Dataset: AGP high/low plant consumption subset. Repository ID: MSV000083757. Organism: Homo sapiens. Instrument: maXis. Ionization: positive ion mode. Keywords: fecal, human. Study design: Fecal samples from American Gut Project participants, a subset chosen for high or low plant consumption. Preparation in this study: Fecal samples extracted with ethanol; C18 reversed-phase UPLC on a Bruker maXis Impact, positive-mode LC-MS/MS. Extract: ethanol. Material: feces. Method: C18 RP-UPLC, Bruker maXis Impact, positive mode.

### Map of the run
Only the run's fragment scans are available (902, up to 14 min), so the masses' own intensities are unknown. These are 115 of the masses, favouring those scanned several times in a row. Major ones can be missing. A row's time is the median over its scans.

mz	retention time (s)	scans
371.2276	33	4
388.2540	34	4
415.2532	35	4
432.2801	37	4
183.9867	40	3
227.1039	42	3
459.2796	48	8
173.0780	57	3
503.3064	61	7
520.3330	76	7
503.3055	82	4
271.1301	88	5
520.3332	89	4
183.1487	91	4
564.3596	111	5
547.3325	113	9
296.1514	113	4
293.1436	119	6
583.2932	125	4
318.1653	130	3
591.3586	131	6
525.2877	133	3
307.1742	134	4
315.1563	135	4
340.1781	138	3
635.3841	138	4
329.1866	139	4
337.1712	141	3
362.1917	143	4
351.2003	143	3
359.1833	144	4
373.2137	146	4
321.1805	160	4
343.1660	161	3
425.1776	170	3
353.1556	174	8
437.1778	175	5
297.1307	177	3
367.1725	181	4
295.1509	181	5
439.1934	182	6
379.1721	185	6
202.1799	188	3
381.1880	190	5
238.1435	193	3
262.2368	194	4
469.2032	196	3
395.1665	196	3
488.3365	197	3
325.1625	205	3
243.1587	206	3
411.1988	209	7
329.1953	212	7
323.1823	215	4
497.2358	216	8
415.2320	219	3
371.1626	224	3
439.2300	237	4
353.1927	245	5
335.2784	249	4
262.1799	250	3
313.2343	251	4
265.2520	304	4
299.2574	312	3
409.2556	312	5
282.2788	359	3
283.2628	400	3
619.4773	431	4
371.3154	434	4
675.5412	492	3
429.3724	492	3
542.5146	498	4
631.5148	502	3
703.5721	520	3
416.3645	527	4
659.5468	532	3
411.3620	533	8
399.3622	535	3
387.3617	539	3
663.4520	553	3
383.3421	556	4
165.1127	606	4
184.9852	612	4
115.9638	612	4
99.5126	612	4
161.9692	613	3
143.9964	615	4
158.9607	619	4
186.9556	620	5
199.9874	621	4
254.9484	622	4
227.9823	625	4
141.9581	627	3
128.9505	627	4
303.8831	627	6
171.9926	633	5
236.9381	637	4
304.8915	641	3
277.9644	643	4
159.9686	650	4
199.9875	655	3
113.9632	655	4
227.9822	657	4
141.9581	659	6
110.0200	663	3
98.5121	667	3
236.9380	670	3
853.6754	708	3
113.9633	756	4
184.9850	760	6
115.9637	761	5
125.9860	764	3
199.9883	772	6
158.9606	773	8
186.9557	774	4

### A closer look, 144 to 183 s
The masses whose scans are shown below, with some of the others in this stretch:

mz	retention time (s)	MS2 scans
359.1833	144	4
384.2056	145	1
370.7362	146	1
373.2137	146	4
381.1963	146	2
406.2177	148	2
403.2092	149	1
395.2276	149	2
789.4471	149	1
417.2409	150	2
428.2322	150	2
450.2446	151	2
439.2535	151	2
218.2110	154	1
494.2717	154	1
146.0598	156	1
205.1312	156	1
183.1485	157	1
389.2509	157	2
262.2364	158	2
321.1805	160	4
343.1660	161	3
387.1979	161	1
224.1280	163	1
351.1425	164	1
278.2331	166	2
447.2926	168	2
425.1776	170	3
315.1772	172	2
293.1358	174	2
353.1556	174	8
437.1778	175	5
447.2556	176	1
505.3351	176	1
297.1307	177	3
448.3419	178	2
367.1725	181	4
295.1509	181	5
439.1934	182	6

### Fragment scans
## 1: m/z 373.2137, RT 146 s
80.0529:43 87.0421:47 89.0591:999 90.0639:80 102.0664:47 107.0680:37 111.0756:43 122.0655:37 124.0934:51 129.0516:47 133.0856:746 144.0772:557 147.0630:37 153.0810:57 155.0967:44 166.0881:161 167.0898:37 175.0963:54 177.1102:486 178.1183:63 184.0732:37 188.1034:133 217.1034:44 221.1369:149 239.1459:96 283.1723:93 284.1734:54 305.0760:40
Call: Likely magnesium adduct ion: MgC11H33N4O8+.

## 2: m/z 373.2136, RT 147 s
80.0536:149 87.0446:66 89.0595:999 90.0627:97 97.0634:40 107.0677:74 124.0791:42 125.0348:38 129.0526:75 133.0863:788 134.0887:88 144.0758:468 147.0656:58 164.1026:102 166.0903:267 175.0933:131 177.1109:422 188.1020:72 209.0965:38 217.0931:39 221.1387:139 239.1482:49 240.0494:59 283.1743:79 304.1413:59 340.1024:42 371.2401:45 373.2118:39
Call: Likely magnesium adduct ion: MgC11H33N4O8+.

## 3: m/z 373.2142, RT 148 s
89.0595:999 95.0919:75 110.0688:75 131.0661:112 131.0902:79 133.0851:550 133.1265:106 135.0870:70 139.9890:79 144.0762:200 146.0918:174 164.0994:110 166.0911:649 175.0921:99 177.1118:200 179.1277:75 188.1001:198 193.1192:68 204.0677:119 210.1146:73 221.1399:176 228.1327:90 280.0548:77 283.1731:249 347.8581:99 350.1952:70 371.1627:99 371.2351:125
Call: Low-mass fragments fit 89.0595 C4H9O2+. Commonly read as 89.0595 (polyethylene glycol unit), though other structures fit.

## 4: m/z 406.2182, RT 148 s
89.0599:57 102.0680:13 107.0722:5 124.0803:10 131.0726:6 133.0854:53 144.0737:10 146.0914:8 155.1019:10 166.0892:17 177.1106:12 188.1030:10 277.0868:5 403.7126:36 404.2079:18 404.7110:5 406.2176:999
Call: Low-mass fragments fit 146.0914 C5H12N3O2+, 133.0854 C6H13O3+, 89.0599 C4H9O2+. Commonly read as 133.0854 (polyethylene glycol unit), 89.0599 (polyethylene glycol unit), though other structures fit.

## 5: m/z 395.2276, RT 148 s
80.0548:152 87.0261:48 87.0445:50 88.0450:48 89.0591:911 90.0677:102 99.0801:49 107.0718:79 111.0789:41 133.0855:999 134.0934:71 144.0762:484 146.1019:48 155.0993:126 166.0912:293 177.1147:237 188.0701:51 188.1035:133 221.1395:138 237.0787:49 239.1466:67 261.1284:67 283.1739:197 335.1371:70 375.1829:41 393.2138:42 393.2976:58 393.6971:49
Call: Low-mass fragments fit 133.0855 C6H13O3+, 89.0591 C4H9O2+, 87.0445 C4H7O2+. Commonly read as 133.0855 (polyethylene glycol unit), 89.0591 (polyethylene glycol unit), though other structures fit.

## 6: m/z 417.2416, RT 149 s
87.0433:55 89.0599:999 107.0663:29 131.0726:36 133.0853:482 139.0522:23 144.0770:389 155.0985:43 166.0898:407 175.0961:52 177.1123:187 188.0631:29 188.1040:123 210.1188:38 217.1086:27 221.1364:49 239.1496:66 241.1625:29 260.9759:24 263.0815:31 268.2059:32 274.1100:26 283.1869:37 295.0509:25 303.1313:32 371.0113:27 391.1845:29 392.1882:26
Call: Low-mass fragments fit 133.0853 C6H13O3+, 89.0599 C4H9O2+, 87.0433 C4H7O2+. Commonly read as 133.0853 (polyethylene glycol unit), 89.0599 (polyethylene glycol unit), though other structures fit.

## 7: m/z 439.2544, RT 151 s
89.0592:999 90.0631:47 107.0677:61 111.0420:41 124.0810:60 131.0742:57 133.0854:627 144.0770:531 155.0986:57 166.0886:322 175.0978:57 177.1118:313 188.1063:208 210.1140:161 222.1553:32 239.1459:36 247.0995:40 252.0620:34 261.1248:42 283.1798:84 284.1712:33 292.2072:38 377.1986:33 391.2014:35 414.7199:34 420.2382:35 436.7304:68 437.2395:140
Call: Low-mass fragments fit 133.0854 C6H13O3+, 89.0592 C4H9O2+. Commonly read as 133.0854 (polyethylene glycol unit), 89.0592 (polyethylene glycol unit), though other structures fit.

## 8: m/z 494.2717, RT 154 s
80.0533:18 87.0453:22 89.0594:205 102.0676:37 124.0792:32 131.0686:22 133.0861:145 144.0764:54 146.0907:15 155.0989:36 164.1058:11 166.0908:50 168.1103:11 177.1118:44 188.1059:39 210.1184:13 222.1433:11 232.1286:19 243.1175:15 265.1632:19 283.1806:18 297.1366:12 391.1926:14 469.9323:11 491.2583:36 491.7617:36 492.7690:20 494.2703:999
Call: Low-mass fragments fit 133.0861 C6H13O3+, 89.0594 C4H9O2+. Commonly read as 133.0861 (polyethylene glycol unit), 89.0594 (polyethylene glycol unit), though other structures fit.

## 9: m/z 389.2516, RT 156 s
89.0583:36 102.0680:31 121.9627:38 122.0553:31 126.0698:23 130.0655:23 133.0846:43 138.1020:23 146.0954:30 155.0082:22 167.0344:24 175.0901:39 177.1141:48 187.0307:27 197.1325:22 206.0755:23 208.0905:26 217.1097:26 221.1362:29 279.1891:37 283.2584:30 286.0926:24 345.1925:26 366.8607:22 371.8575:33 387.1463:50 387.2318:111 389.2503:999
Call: Low-mass fragments fit 146.0954 C10H12N+.

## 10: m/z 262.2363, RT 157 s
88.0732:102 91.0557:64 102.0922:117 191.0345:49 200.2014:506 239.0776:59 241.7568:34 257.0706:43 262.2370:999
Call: Best ion formula, uncertain: C14H32NO3+. This scan alone may not settle the call.

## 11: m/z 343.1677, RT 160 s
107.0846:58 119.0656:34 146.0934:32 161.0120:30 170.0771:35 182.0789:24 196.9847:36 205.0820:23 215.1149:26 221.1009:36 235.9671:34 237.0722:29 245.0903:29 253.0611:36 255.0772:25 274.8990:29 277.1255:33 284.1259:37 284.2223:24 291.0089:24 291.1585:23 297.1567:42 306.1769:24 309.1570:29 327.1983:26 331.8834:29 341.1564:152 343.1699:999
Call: Low-mass fragments fit 107.0846 C8H11+.

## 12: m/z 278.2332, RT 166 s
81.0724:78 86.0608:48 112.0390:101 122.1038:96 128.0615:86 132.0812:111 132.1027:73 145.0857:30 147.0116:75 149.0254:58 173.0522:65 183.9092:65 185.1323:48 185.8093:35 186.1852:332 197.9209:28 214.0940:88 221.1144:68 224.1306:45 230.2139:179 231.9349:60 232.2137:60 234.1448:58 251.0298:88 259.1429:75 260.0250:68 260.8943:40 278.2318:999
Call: No annotation.

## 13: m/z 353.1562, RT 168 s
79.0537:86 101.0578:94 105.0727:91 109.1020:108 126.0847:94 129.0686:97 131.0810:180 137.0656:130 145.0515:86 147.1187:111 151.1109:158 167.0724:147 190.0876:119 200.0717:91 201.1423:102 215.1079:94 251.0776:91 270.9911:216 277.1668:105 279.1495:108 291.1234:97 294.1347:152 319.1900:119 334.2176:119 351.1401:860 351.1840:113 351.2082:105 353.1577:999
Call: Composition C16H26NaO7+; not identified further. This scan alone may not settle the call.

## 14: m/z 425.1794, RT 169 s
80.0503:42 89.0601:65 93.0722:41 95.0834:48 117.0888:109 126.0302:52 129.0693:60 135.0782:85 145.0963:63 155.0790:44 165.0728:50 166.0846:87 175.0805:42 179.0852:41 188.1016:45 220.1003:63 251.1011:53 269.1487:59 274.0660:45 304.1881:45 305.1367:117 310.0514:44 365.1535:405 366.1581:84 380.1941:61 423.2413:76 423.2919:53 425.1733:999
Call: Low-mass fragments fit 145.0963 C6H13N2O2+, 129.0693 C10H9+, 89.0601 C4H9O2+. Commonly read as 89.0601 (polyethylene glycol unit), though other structures fit.

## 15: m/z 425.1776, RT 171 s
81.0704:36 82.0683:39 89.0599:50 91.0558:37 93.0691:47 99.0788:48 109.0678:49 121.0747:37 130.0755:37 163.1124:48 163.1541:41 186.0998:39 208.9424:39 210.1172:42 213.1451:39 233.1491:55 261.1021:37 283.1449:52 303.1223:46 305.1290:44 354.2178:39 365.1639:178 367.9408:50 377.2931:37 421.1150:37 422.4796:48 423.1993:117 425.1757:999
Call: Low-mass fragments fit 163.1541 C6H19N4O+, 121.0747 C7H9N2+, 93.0691 C7H9+, 89.0599 C4H9O2+, 81.0704 C6H9+. Commonly read as 89.0599 (polyethylene glycol unit), though other structures fit.

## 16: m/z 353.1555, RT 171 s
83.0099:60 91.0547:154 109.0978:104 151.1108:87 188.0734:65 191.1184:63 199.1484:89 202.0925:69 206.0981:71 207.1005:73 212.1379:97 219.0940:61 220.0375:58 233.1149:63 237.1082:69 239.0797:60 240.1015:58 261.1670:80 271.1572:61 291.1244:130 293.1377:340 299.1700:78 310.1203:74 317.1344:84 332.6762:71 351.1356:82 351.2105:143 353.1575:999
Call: Composition C16H26NaO7+; not identified further. This scan alone may not settle the call.

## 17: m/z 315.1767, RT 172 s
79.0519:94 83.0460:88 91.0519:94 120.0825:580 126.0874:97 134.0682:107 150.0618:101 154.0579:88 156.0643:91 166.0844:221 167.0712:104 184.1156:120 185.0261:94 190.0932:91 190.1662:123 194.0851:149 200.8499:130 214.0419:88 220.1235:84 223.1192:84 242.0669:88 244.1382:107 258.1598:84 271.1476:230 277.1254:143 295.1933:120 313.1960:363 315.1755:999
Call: Not annotated.

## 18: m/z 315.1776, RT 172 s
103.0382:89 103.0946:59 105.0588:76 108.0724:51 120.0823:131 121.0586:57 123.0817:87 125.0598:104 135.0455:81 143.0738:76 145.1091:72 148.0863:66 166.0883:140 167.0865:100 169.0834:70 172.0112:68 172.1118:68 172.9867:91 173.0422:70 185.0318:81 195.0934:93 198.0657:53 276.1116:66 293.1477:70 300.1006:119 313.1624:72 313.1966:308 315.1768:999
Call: Low-mass fragments fit 172.1118 C12H14N+, 103.0382 C4H7O3+.

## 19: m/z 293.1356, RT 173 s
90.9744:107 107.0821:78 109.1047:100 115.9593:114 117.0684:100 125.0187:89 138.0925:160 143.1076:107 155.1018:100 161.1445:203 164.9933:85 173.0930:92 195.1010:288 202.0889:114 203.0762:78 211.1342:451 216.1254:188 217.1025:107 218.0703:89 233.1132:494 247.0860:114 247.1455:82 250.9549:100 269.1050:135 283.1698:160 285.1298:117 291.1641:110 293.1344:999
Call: Best ion formula, uncertain: C14H22NaO5+.

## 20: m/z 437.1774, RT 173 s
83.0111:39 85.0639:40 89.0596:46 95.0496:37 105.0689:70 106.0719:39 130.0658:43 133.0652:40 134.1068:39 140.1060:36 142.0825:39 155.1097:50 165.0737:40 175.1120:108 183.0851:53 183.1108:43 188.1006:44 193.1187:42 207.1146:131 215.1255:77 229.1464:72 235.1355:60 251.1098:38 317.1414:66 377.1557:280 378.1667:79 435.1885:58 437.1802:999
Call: Precursor loses C2H4O2 to 377.1557. Low-mass fragments fit 105.0689 C8H9+, 95.0496 C6H7O+, 89.0596 C4H9O2+. Commonly read as 89.0596 (polyethylene glycol unit), though other structures fit.

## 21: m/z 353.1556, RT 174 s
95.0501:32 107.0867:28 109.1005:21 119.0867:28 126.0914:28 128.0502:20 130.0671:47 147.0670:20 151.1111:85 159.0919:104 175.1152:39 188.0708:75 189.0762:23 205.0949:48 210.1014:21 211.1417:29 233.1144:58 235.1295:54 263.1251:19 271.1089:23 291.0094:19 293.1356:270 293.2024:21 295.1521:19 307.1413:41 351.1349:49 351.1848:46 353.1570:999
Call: Best ion formula, uncertain: C16H26NaO7+. This scan alone may not settle the call.

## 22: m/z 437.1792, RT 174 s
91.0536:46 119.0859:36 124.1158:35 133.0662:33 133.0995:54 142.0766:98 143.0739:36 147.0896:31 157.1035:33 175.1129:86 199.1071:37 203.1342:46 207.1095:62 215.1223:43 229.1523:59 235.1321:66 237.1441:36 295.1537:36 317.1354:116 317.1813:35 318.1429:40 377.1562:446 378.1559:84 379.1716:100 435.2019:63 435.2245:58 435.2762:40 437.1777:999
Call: C20H30NaO9+; most likely C20H30O9 as [M+Na]+. No structure assigned. This scan alone may not settle the call.
Peak assignments: 437.1777 C20H30NaO9+ precursor; 377.1562 C18H26NaO7+ (loss of C2H4O2); 295.1537 C16H23O5+; 237.1441 C12H22NaO3+; 235.1321 C14H19O3+; 142.0766 C11H10+•; 119.0859 C9H11+; 91.0536 C7H7+
Candidates for C20H30O9 [M+Na]+, with the chance of each: 0.10 C=C(CCOC(C)=O)CC1CC(OC(C)=O)C(OC(C)=O)C(CCOC(C)=O)O1; 0.08 CC(=O)OC(C)CC(CC(CC1CC2CC(CC(=O)O2)O1)OC(C)=O)OC(C)=O (in silico); 0.05 CC(=O)OC(C)CC(CC(CC1CC(OC(C)=O)C=CO1)OC(C)=O)OC(C)=O (in silico); 0.03 C=CC(CC(COC(C)=O)OC(C)=O)OC(C=C)CC(COC(C)=O)OC(C)=O; 0.74 other

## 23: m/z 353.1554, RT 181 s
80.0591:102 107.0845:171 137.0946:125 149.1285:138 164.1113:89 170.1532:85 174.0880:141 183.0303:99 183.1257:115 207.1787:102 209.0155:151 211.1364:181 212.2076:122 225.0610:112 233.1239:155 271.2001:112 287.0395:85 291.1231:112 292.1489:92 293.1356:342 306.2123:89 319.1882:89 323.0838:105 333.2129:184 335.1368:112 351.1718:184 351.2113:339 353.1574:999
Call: Best ion formula, uncertain: C16H26NaO7+. This scan alone may not settle the call.

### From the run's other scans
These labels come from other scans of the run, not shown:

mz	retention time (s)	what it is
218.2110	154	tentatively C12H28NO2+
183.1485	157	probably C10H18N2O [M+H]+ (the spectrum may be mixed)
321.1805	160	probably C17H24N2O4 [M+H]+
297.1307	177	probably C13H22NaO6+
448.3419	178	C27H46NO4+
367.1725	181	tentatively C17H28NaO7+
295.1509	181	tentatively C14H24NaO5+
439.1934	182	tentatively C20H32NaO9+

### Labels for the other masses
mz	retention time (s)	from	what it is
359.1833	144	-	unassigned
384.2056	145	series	likely an ethoxylated polymer, in a series 44.026 Da apart in neutral mass
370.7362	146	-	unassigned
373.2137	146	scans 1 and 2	probably a magnesium adduct ion, in a PEG-type series, so probably a contaminant
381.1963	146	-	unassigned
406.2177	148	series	likely an ethoxylated polymer, in a series 44.026 Da apart in neutral mass
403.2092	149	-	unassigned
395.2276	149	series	likely an ethoxylated polymer, in a series 44.026 Da apart in neutral mass
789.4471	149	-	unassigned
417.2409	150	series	likely an ethoxylated polymer, in a series 44.026 Da apart in neutral mass
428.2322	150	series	likely an ethoxylated polymer, in a series 44.026 Da apart in neutral mass
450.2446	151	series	likely an ethoxylated polymer, in a series 44.026 Da apart in neutral mass
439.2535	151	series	likely an ethoxylated polymer, in a series 44.026 Da apart in neutral mass
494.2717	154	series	likely an ethoxylated polymer, in a series 44.026 Da apart in neutral mass
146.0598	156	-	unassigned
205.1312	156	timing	probably [M+Na]+ of the molecule that gives 183.1485 (C10H18N2O)
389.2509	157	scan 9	unassigned
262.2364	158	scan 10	tentatively C14H32NO3+
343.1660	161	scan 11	unassigned
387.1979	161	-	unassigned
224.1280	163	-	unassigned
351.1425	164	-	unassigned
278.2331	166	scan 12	unassigned
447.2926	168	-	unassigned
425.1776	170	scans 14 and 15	unassigned
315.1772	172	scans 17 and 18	unassigned
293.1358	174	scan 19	tentatively C14H22NaO5+
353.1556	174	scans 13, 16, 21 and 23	probably C16H26NaO7+
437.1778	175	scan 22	probably C20H30O9 [M+Na]+
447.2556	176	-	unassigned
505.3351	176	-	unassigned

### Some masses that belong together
- At 157 s, 2 masses probably come from one molecule, C10H18N2O: 183.1485 [M+H]+ and 205.1312 [M+Na]+.